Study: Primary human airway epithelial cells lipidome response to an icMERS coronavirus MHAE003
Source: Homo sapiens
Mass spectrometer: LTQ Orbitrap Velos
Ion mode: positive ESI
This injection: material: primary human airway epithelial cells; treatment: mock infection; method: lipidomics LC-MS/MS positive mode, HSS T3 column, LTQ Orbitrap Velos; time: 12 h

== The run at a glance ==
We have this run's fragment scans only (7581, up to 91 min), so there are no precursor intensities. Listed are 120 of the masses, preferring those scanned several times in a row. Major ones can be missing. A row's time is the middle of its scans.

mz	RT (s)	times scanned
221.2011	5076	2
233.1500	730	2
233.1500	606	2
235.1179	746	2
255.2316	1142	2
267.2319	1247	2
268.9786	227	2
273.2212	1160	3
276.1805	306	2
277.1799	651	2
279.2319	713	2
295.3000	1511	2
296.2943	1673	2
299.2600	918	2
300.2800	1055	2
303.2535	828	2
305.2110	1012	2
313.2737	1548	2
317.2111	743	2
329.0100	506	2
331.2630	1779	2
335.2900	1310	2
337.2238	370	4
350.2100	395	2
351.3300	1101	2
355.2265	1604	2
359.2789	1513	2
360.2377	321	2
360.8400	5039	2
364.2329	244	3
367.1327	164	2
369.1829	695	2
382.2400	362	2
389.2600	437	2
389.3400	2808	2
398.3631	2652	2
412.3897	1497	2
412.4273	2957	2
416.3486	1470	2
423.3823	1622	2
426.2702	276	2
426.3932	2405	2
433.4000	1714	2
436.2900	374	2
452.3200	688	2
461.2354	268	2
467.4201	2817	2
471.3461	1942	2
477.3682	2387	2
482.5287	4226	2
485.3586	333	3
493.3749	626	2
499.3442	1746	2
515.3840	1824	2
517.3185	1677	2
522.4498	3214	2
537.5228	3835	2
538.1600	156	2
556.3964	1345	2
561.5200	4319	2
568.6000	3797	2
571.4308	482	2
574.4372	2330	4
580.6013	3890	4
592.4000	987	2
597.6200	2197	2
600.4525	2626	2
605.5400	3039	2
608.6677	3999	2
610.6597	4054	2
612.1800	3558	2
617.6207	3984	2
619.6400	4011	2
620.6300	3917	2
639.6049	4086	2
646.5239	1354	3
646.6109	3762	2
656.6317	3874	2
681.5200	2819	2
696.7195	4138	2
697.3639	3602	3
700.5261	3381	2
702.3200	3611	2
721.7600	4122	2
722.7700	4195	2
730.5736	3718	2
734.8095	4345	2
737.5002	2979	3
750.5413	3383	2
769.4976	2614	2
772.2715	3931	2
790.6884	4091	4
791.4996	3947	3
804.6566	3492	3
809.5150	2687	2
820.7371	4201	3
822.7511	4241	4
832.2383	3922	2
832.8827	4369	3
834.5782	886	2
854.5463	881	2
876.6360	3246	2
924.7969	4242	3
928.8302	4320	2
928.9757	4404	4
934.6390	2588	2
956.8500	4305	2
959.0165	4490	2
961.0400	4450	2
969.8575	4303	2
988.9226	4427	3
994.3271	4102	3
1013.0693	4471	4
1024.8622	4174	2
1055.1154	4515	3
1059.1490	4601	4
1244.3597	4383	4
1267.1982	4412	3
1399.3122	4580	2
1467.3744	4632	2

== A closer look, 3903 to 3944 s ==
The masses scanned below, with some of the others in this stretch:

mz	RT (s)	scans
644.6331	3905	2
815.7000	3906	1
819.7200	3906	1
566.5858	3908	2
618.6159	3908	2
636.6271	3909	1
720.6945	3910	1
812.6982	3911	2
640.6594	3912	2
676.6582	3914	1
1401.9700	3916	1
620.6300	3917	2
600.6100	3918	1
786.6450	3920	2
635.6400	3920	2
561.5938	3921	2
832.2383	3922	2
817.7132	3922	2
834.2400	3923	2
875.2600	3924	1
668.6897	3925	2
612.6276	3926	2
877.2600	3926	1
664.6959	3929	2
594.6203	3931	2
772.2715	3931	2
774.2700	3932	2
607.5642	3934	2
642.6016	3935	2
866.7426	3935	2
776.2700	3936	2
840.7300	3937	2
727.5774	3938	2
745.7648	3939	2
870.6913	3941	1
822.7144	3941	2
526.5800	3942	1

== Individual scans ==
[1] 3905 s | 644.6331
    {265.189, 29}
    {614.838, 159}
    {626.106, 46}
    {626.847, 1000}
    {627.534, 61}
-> Ion formula C43H82NO2+; adduct and structure open. This scan alone may not settle the call. Some main peaks are unassigned, so the spectrum may be mixed.

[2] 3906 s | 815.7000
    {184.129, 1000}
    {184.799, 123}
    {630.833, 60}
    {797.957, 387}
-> Ion formula probably C47H96N2O6P+. Some main peaks are unassigned, so the spectrum may be mixed.

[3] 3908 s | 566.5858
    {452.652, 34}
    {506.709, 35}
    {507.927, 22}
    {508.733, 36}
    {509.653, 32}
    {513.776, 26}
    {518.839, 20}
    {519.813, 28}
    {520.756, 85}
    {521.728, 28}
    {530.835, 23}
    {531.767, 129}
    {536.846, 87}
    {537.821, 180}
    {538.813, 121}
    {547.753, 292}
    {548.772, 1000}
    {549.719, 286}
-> Ion formula C37H76NO2+; adduct and structure open. This scan alone may not settle the call.

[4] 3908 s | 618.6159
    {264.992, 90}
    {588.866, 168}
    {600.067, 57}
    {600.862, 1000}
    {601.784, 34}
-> Ion formula C41H80NO2+; adduct and structure open. This scan alone may not settle the call. Some main peaks are unassigned, so the spectrum may be mixed.

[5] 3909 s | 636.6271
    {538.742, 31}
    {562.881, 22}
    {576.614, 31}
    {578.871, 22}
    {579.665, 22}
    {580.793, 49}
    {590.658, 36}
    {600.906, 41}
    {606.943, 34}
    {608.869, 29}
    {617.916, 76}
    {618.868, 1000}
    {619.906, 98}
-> Ion formula probably C41H82NO3+. This scan alone may not settle the call.

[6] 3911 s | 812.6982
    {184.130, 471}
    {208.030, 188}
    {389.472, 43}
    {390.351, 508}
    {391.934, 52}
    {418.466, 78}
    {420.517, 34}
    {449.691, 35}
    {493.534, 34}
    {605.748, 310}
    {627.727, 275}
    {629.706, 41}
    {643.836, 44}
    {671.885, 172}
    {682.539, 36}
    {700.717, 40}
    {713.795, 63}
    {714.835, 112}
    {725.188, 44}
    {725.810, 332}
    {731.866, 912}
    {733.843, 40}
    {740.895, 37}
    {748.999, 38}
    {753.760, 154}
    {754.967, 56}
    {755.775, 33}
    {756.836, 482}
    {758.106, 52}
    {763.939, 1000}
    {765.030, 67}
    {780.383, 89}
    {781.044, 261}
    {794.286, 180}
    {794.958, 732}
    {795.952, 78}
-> Ion formula probably C48H94NO8+. This scan alone may not settle the call. Some main peaks are unassigned, so the spectrum may be mixed.

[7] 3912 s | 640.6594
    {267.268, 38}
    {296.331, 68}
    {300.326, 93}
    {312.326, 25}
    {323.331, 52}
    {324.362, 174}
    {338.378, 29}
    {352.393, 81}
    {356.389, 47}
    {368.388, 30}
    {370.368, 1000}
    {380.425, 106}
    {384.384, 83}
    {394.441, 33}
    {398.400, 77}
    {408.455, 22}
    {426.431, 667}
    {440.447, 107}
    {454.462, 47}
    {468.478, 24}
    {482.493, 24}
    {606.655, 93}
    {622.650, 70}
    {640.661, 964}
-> Ion formula probably C41H86NO3+. Confidence 0.81.
Annotated peaks: 296.331 = C20H42N+; 300.326 = C19H42NO+; 323.331 = C22H43O+; 324.362 = C22H46N+; 352.393 = C24H50N+; 356.389 = C23H50NO+; 370.368 = C23H48NO2+; 380.425 = C26H54N+; 384.384 = C24H50NO2+; 398.400 = C25H52NO2+; 426.431 = C27H56NO2+; 440.447 = C28H58NO2+; 454.462 = C29H60NO2+; 622.650 = C41H84NO2+ (H2O lost); 640.661 = C41H86NO3+ precursor

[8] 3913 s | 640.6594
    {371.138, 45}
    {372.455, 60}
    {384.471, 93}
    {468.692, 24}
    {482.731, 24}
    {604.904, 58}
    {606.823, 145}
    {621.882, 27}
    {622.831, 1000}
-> Ion formula probably C41H86NO3+. This scan alone may not settle the call. Some main peaks are unassigned, so the spectrum may be mixed.

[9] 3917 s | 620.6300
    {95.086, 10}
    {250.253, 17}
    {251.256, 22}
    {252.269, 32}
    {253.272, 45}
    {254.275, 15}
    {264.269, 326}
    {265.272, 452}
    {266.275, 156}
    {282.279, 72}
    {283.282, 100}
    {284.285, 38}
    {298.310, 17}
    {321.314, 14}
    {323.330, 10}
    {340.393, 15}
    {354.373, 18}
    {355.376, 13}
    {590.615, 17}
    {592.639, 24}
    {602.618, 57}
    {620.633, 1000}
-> Reads as inorganic or metal-containing ion. This scan alone may not settle the call. Confidence 0.78.

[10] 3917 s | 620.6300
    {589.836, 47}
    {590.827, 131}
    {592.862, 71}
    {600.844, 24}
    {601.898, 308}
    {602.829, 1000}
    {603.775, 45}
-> Reads as inorganic or metal-containing ion. This scan alone may not settle the call. Confidence 0.78.

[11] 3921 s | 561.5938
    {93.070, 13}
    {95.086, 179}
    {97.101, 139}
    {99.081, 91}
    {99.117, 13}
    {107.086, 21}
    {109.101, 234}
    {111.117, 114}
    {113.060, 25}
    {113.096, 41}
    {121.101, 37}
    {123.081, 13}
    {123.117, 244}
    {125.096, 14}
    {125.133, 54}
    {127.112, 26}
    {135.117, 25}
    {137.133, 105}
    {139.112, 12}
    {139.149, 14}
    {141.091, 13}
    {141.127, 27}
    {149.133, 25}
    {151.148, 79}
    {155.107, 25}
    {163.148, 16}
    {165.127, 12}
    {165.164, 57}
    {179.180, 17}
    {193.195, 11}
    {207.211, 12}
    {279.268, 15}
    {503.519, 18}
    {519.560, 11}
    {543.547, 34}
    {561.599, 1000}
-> By mass alone: 165.164 C12H21+, 163.148 C12H19+, 151.148 C11H19+, 149.133 C11H17+, 141.091 C8H13O2+, 139.149 C10H19+, 137.133 C10H17+, 135.117 C10H15+, 125.133 C9H17+, 123.117 C9H15+, 123.081 C8H11O+, 121.101 C9H13+, 111.117 C8H15+, 109.101 C8H13+, 107.086 C8H11+, 99.117 C7H15+, 97.101 C7H13+, 95.086 C7H11+, 93.070 C7H9+. Ranked ion formulas (unconfirmed): C39H77O+, score 0.22.

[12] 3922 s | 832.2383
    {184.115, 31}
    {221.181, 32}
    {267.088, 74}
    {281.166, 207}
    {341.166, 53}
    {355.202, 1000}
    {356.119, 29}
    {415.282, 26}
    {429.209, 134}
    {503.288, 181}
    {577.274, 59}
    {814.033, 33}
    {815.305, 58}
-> Reads as siloxane background ion. This scan alone may not settle the call. Confidence 0.93.

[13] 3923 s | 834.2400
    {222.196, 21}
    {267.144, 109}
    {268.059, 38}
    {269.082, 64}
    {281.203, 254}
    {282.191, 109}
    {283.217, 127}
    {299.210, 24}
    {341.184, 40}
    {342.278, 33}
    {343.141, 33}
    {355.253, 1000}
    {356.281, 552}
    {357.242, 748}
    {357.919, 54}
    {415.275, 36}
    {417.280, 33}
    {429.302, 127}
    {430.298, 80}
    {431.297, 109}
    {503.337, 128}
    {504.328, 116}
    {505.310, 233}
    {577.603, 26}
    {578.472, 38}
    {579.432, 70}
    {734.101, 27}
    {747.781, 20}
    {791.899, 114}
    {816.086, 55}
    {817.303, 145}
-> Reads as siloxane background ion. This scan alone may not settle the call. Confidence 0.93.

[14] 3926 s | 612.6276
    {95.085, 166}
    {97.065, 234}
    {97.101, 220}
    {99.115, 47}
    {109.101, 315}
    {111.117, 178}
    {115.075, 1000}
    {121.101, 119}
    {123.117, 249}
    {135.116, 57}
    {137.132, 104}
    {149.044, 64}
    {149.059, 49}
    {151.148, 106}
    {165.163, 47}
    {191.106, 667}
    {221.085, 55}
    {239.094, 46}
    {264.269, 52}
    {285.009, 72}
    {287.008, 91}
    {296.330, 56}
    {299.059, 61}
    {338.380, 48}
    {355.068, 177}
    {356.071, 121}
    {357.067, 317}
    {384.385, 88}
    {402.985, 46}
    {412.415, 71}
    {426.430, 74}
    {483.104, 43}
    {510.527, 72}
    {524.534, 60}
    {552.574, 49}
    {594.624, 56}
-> By mass alone: 151.148 C11H19+, 137.132 C10H17+, 123.117 C9H15+, 121.101 C9H13+, 111.117 C8H15+, 109.101 C8H13+, 97.101 C7H13+, 95.085 C7H11+.

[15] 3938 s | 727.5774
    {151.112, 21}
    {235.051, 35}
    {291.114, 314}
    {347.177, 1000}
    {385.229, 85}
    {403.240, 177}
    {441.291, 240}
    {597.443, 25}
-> Ranked ion formulas (unconfirmed): C46H80O4P+, score 0.12.

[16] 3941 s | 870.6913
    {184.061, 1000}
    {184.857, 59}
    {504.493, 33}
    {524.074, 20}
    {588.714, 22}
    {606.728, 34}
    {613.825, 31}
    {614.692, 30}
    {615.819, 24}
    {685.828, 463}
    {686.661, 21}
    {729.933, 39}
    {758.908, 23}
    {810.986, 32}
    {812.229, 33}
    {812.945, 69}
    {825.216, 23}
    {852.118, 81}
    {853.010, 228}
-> Ion formula probably C50H97NO8P+. Confidence 0.57.
Annotated peaks: 184.061 = C8H10NO4+

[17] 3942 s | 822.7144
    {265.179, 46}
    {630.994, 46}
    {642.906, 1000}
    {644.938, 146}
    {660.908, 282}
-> Ion formula C50H96NO7+; adduct and structure open. This scan alone may not settle the call. Some main peaks are unassigned, so the spectrum may be mixed.

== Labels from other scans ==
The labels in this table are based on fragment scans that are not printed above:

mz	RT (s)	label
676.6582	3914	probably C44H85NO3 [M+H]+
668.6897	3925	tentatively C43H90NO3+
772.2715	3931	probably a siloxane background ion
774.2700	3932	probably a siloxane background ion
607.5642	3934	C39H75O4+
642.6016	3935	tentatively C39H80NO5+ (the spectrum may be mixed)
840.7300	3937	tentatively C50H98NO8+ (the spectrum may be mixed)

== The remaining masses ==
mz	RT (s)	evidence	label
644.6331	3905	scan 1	probably C43H82NO2+ (the spectrum may be mixed)
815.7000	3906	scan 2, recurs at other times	tentatively C47H96N2O6P+ (the spectrum may be mixed) (perhaps background, or a peak's tail)
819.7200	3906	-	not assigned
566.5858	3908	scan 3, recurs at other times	probably C37H76NO2+ (perhaps background, or a peak's tail)
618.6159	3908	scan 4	probably C41H80NO2+ (the spectrum may be mixed)
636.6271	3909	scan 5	tentatively C41H82NO3+
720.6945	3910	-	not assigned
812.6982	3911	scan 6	tentatively C48H94NO8+ (the spectrum may be mixed)
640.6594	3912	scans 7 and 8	tentatively C41H86NO3+
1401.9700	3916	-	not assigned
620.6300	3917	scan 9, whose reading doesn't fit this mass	not assigned
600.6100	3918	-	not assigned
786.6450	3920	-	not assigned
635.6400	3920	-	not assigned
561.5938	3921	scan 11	not assigned
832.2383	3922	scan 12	probably a siloxane background ion
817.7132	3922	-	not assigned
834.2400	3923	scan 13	probably a siloxane background ion
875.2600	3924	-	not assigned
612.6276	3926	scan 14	not assigned
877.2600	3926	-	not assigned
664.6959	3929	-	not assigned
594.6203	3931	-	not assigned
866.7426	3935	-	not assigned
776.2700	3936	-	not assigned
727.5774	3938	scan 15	not assigned
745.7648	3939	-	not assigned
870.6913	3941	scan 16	tentatively C50H97NO8P+
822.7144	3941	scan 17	probably C50H96NO7+ (the spectrum may be mixed)
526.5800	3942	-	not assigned